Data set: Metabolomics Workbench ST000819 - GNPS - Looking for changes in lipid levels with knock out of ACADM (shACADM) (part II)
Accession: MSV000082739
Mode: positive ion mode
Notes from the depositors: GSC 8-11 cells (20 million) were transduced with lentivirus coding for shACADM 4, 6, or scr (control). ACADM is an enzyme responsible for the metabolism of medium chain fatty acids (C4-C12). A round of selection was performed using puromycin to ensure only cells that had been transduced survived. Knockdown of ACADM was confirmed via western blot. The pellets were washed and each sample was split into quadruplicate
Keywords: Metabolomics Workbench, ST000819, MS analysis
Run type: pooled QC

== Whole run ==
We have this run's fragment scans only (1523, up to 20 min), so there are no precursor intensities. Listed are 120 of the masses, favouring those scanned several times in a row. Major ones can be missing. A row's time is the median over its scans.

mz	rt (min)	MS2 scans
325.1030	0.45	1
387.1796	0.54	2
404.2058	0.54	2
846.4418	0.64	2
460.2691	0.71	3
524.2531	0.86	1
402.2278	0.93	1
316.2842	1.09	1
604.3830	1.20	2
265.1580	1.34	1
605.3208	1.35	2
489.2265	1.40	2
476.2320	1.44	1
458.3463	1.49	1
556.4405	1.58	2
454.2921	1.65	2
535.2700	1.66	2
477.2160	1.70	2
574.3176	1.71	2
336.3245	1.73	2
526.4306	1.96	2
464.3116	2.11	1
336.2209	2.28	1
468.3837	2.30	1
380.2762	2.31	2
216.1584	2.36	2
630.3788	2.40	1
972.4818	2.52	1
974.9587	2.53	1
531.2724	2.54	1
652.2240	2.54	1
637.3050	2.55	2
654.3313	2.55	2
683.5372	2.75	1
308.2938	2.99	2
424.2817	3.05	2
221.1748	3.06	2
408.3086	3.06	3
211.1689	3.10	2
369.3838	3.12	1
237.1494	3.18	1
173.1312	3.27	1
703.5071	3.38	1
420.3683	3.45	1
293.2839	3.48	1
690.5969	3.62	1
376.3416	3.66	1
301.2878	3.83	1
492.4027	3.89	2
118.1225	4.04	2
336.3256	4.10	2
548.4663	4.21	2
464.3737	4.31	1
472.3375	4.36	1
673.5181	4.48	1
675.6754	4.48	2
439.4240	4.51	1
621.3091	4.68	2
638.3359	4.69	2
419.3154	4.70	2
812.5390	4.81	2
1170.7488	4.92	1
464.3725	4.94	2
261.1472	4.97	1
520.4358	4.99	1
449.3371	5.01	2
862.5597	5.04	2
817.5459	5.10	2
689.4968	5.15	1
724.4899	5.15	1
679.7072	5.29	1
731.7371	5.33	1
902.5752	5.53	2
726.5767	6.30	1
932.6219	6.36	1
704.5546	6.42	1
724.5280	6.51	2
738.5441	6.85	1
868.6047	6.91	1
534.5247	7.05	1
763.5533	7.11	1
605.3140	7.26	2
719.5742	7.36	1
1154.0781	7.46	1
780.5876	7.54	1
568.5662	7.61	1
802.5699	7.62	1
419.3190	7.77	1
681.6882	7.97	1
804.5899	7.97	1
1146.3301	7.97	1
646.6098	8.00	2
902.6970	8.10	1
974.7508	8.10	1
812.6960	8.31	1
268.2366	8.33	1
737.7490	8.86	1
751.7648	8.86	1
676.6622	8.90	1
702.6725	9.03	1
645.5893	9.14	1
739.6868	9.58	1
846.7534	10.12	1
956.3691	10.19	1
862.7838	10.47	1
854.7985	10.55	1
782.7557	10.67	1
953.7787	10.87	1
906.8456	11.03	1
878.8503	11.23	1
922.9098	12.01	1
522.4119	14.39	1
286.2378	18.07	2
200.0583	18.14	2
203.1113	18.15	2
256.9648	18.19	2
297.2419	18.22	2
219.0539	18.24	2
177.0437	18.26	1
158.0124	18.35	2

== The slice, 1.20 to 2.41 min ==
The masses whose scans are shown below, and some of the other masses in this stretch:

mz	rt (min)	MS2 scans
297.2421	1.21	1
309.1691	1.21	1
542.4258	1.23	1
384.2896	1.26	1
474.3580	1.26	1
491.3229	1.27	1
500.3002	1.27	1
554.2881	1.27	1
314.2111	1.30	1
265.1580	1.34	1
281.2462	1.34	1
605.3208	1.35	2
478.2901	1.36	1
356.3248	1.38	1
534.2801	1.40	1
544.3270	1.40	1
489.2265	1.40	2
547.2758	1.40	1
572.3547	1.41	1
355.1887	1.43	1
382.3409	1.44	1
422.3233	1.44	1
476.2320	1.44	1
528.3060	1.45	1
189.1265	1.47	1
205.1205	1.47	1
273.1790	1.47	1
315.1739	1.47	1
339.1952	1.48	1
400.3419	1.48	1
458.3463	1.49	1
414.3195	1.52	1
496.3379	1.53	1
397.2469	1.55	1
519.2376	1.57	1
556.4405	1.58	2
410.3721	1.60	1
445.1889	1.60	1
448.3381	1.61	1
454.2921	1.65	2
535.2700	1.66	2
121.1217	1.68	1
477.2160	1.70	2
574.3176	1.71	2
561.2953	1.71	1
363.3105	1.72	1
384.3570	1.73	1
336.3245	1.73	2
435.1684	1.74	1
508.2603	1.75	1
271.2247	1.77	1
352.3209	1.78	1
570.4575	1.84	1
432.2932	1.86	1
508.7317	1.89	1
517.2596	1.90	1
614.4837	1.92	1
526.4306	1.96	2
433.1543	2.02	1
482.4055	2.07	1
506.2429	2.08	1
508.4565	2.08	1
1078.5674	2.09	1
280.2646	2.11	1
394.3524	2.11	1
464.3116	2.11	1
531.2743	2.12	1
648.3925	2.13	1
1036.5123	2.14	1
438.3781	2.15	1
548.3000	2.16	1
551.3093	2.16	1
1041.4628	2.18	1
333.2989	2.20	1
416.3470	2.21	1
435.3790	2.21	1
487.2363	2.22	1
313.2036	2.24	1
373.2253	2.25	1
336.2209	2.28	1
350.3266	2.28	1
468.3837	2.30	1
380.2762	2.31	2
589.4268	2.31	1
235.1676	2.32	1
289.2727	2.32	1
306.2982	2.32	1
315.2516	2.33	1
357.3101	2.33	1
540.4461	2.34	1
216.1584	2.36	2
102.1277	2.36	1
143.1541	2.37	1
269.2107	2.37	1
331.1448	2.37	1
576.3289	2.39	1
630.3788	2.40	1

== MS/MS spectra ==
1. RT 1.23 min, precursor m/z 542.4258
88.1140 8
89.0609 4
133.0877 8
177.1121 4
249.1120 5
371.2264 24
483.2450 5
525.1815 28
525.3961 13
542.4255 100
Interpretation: Composition C27H60NO9+; not identified further.

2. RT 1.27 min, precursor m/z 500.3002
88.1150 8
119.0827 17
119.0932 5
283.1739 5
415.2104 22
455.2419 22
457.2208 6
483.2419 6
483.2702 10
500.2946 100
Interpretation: Mass differences fit C2H7N to 455.2419.

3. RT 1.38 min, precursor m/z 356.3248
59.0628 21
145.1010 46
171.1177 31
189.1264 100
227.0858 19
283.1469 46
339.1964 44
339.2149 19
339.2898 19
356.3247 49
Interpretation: Small ions: 145.1010 C11H13+.

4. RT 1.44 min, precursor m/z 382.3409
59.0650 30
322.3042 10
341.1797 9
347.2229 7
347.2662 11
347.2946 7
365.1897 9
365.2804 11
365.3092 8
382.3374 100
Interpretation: Unassigned.

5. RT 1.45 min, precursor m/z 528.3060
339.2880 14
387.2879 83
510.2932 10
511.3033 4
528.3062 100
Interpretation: Fragments are those of a lysophosphatidylethanolamine. Mass fits LPE 22:5, C27H46NO7P, as [M+H]+.
Assigned peaks:
339.2880 = C21H39O3+
387.2879 = C25H39O3+
528.3062 = precursor

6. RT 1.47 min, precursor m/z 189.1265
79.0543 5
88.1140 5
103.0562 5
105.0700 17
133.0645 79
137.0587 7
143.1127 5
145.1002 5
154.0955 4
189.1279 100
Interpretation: Best ion formula, uncertain: C13H17O+. The call may need more than this one scan.
Assigned peaks:
79.0543 = C6H7+
105.0700 = C8H9+ (loss of C5H8O)
133.0645 = C9H9O+ (loss of C4H8)
145.1002 = C11H13+ (loss of C2H4O)
189.1279 = precursor

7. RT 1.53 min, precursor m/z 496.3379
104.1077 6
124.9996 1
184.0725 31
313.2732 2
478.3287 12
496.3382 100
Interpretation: [M+H]+ of LPC 16:0, C24H50NO7P (rule-based lipid annotation).
Assigned peaks:
104.1077 = C5H14NO+
124.9996 = C2H6O4P+
184.0725 = C5H15NO4P+
313.2732 = C19H37O3+
478.3287 = C24H49NO6P+ (loss of H2O)
496.3382 = precursor

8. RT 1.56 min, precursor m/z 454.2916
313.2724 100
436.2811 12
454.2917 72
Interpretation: Fragments are those of a lysophosphatidylethanolamine. Mass fits LPE 16:0, C21H44NO7P, as [M+H]+.
Assigned peaks:
313.2724 = C19H37O3+
436.2811 = C21H43NO6P+ (loss of H2O)
454.2917 = precursor

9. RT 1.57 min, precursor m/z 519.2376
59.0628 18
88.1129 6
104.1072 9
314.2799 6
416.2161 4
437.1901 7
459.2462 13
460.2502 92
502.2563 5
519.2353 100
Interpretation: Small ions: 104.1072 C5H14NO+, 88.1129 C5H14N+.

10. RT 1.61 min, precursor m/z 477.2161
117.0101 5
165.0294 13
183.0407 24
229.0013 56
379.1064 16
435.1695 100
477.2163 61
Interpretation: Best ion formula, uncertain: C22H39O7P2+. Class: Benzene and substituted derivatives.
Assigned peaks:
229.0013 = C5H11O6P2+
379.1064 = C15H25O7P2+ (loss of C7H14)
435.1695 = C19H33O7P2+ (loss of C3H6)
477.2163 = precursor

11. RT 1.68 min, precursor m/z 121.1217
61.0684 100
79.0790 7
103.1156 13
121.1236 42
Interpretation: Best ion formula, uncertain: C6H17O2+. Some main peaks are unassigned, so the spectrum may be mixed.

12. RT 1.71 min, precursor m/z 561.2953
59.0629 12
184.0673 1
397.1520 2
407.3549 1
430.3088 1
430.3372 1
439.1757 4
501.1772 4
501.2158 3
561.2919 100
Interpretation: Unassigned.

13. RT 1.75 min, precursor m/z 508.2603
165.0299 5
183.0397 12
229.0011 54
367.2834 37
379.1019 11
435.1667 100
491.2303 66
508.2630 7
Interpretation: Best ion formula, uncertain: C23H44NO7P2+.
Assigned peaks:
367.2834 = C22H39O4+
435.1667 = C19H33O7P2+ (loss of C4H11N)
491.2303 = C23H41O7P2+ (loss of NH3)
508.2630 = precursor

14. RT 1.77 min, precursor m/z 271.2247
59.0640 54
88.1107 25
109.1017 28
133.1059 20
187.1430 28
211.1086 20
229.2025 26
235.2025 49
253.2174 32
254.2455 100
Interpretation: Mass differences fit 2 H2O to 235.2025.

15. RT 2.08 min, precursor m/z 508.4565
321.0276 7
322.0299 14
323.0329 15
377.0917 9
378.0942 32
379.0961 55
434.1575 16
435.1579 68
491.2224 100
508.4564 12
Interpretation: Best ion formula, uncertain: C28H62NO6+. The call may need more than this one scan. Some main peaks are unassigned, so the spectrum may be mixed.

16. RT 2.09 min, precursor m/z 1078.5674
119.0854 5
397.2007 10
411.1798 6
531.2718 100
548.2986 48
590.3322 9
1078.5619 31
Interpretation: Best ion formula, uncertain: C66H80NO12+. Another ion of the same compound would help confirm this. Some main peaks are unassigned, so the spectrum may be mixed.

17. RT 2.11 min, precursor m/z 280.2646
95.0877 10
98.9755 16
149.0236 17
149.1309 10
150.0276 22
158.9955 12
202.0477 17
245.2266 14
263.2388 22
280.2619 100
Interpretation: Best ion formula, uncertain: C18H34NO+.

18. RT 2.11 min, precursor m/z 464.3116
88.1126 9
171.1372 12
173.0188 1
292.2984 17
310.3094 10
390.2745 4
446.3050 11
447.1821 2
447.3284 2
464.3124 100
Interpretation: Probably LPE O-18:2, C23H46NO6P, as [M+H]+.
Assigned peaks:
88.1126 = C5H14N+
171.1372 = C10H19O2+
292.2984 = C20H38N+
310.3094 = C20H40NO+
390.2745 = C20H41NO4P+ (loss of C3H6O2)
446.3050 = C23H45NO5P+ (loss of H2O)
464.3124 = precursor

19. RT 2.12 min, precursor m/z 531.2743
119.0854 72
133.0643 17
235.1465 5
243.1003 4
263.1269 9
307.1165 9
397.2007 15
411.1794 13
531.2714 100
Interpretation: Best ion formula, uncertain: C33H39O6+. Another ion of the same compound would help confirm this.
Assigned peaks:
119.0854 = C9H11+
133.0643 = C9H9O+
235.1465 = C18H19+
243.1003 = C15H15O3+
263.1269 = C15H19O4+
307.1165 = C16H19O6+
397.2007 = C24H29O5+
411.1794 = C24H27O6+
531.2714 = precursor

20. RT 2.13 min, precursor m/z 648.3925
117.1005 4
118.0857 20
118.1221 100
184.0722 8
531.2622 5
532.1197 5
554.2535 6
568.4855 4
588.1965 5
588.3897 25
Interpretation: Small ions: 118.1221 C6H16NO+, 118.0857 C5H12NO2+.

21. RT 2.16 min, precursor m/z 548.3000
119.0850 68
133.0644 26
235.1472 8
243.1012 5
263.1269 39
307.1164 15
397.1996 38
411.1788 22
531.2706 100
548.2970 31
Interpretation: C33H42NO6+; most likely C33H38O6 as [M+NH4]+. No structure assigned.
Assigned peaks:
119.0850 = C9H11+
133.0644 = C9H9O+
235.1472 = C18H19+
243.1012 = C15H15O3+
263.1269 = C15H19O4+
307.1164 = C16H19O6+
397.1996 = C24H29O5+
411.1788 = C24H27O6+
531.2706 = C33H39O6+ (loss of NH3)
548.2970 = precursor

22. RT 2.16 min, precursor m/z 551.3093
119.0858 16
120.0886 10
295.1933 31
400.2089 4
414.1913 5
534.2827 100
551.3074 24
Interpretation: Mass differences fit NH3 to 534.2827. Small ions: 119.0858 C9H11+. Formula candidates: C32H43N2O6+, score 0.22.

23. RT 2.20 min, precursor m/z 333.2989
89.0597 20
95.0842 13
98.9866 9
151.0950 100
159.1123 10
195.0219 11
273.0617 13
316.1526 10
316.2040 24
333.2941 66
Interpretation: Best ion formula, uncertain: C19H41O4+. The call may need more than this one scan.

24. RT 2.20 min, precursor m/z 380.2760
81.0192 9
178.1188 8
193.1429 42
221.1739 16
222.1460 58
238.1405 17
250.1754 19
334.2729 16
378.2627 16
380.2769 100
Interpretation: Formula candidates: C17H38N3O6+, score 0.16.

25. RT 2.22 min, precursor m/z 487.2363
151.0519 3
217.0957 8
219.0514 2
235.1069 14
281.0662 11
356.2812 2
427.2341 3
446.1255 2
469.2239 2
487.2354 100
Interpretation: Mass differences fit H2O to 469.2239.

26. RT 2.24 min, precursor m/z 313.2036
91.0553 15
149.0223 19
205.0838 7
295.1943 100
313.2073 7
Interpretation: Mass differences fit H2O to 295.1943. Formula candidates: C16H30N2O2P+, score 0.46.

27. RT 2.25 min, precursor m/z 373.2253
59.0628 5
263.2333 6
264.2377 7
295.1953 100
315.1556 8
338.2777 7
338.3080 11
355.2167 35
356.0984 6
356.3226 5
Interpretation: Formula candidates: C17H33N4O3S+, score 0.33; C19H34ClN2O3+, score 0.10.

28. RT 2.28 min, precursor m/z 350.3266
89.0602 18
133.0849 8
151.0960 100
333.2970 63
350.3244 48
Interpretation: Tentatively 2-[2-(2-tridecoxyethoxy)ethoxy]ethanol, CCCCCCCCCCCCCOCCOCCOCCO or a related isomer (C19H40O4, [M+NH4]+).
Assigned peaks:
151.0960 = C6H15O4+
350.3244 = precursor

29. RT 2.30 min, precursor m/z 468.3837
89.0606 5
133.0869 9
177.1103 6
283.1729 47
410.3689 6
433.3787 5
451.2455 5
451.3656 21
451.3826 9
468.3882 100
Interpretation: Small ions: 133.0869 C6H13O3+, 89.0606 C4H9O2+. Often a marker: 133.0869 (polyethylene glycol unit); isomers are possible.

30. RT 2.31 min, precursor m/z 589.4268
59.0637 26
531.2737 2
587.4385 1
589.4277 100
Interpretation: Composition C30H62NaO9+; not identified further. Another ion of the same compound would help confirm this.

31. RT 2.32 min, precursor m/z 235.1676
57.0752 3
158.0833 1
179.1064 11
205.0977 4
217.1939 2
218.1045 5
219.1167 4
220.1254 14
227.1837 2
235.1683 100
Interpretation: Composition C15H23O2+; not identified further.

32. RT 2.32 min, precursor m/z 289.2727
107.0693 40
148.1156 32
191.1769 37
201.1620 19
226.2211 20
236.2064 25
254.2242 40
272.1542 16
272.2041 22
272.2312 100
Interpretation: Small ions: 107.0693 C4H11O3+.

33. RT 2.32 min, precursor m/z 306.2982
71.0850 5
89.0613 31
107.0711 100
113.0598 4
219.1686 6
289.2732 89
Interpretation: Mass differences fit NH3 to 289.2732.

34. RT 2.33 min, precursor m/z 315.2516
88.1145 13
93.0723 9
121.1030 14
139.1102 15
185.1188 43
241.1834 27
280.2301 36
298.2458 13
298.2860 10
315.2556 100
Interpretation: Not annotated.

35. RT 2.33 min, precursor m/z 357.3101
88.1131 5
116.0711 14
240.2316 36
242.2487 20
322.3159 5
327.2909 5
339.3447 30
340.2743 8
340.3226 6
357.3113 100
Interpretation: Tentatively CCCCCCCCCCCCCNCC(=O)NC(C(=O)O)C(C)C or a related isomer (C20H40N2O3, [M+H]+).
Assigned peaks:
116.0711 = C5H10NO2+
240.2316 = C15H30NO+
242.2487 = C15H32NO+
357.3113 = precursor

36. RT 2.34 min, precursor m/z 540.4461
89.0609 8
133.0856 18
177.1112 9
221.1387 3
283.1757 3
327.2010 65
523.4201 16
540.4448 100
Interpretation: C28H62NO8+; most likely C28H58O8 as [M+NH4]+. No structure assigned.
Assigned peaks:
283.1757 = C12H27O7+
327.2010 = C14H31O8+
523.4201 = C28H59O8+ (loss of NH3)
540.4448 = precursor
Possible structures for C28H58O8 [M+NH4]+ (probability):
CCCCCCCCCCCCCCOCCOCCOCCOCCOCCOCCOCCO (26%)
CCCCCCCCCCCCC(C)OCCOCCOCCOCCOCCOCCOCCO (in silico) (6%)
not listed (68%)

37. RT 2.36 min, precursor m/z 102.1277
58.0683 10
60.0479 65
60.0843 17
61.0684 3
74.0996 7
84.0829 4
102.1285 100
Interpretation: Best ion formula, uncertain: C6H16N+.

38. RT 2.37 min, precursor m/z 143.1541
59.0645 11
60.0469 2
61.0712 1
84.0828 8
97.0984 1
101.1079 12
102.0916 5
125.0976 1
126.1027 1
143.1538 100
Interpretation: Best ion formula, uncertain: C8H19N2+. Another ion of the same compound would help confirm this.

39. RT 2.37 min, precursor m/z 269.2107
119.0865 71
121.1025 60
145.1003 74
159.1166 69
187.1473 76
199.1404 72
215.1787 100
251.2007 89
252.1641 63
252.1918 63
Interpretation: Mass differences fit H2O to 251.2007, 3 H2O to 215.1787. Formula candidates: C16H29O3+, score 0.86. If C16H29O3+: peaks explained: 251.2007 C16H27O2+, 215.1787 C16H23+, 187.1473 C14H19+, 145.1003 C11H13+, 119.0865 C9H11+.

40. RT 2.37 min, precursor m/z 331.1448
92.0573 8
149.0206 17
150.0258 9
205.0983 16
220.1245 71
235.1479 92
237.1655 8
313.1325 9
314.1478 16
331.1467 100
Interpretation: Formula candidates: C18H20FN2O3+, score 0.70. The first would be C18H19FN2O3 as [M+H]+. If C18H20FN2O3+: fragments: 313.1325 C18H18FN2O2+, 235.1479 C15H20FO+.

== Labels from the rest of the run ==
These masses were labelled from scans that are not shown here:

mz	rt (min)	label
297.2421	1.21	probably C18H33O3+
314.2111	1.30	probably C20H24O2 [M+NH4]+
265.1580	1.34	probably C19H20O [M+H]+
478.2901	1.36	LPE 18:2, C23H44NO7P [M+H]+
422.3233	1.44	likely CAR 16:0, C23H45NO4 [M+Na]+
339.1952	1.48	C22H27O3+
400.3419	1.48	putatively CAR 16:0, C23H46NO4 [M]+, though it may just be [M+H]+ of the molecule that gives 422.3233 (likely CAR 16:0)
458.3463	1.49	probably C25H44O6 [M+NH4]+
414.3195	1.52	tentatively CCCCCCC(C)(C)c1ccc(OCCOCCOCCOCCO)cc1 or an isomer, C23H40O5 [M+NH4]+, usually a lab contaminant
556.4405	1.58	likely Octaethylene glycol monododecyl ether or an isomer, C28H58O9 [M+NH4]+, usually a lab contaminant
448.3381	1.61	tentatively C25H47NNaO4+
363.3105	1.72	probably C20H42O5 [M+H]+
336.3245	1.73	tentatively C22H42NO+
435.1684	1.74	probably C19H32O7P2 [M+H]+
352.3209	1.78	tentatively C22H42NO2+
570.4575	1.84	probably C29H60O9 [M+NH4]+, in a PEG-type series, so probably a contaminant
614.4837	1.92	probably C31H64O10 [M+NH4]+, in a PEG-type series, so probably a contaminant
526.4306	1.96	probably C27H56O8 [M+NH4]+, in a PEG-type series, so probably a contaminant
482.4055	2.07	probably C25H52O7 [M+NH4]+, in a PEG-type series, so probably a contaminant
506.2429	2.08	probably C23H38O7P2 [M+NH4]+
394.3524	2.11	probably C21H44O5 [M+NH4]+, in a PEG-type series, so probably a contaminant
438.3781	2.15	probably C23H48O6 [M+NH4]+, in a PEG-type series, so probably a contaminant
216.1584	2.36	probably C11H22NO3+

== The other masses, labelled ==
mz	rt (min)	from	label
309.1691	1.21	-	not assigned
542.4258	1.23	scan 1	probably C27H60NO9+
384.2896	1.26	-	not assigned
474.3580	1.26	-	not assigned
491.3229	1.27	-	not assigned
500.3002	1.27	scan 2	not assigned
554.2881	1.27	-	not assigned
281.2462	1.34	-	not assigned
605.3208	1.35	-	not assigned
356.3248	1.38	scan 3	not assigned
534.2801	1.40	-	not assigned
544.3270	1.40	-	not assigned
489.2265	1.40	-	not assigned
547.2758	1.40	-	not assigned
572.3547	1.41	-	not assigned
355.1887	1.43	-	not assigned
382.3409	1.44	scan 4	not assigned
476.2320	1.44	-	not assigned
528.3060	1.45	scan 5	LPE 22:5, C27H46NO7P [M+H]+
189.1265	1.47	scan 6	tentatively C13H17O+
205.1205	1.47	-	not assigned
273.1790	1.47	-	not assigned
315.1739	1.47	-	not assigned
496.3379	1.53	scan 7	LPC 16:0, C24H50NO7P [M+H]+
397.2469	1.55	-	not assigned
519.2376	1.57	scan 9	not assigned
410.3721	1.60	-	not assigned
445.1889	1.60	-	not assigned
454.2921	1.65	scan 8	LPE 16:0, C21H44NO7P [M+H]+
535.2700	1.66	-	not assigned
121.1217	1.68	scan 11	tentatively C6H17O2+ (the spectrum may be mixed)
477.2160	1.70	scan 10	tentatively C22H39O7P2+
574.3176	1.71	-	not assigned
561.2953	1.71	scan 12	not assigned
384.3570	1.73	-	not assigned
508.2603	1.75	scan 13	tentatively C23H44NO7P2+
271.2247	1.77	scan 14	not assigned
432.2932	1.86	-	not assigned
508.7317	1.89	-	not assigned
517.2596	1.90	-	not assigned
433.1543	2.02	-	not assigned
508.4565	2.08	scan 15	tentatively C28H62NO6+ (the spectrum may be mixed)
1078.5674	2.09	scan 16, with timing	probably [2M+NH4]+ of the molecule that gives 548.3000 (C33H38O6)
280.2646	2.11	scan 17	tentatively C18H34NO+
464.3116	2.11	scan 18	likely LPE O-18:2, C23H46NO6P [M+H]+
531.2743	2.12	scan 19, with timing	probably [M+H]+ of the molecule that gives 548.3000 (C33H38O6)
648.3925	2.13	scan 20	not assigned
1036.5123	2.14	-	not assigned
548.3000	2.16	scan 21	probably C33H38O6 [M+NH4]+
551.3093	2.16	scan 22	not assigned
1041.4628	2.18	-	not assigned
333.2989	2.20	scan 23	tentatively C19H41O4+
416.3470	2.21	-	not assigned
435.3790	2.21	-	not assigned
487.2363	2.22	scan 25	not assigned
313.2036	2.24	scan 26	not assigned
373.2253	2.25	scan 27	not assigned
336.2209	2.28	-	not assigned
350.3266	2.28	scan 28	tentatively 2-[2-(2-tridecoxyethoxy)ethoxy]ethanol or an isomer, C19H40O4 [M+NH4]+, usually a lab contaminant
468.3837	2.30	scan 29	not assigned
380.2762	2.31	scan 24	not assigned
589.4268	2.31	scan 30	probably C30H62NaO9+
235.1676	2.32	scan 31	probably C15H23O2+
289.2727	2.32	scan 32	not assigned
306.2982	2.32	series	likely an ethoxylated polymer, one of a series 44.026 Da apart in neutral mass
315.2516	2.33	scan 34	not assigned
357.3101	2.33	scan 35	tentatively CCCCCCCCCCCCCNCC(=O)NC(C(=O)O)C(C)C or an isomer, C20H40N2O3 [M+H]+
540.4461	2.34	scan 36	probably C28H58O8 [M+NH4]+, in a PEG-type series, so probably a contaminant
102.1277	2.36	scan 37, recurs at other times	tentatively C6H16N+ (perhaps background, or a peak's tail)
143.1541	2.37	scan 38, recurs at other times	tentatively C8H19N2+ (perhaps background, or a peak's tail)
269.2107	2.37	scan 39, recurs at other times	not assigned (perhaps background, or a peak's tail)
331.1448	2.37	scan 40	not assigned
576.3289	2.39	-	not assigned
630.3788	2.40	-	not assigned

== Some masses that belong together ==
- At 2.16 min, 3 masses probably come from one molecule, C33H38O6: 548.3000 [M+NH4]+, 531.2743 [M+H]+ and 1078.5674 [2M+NH4]+.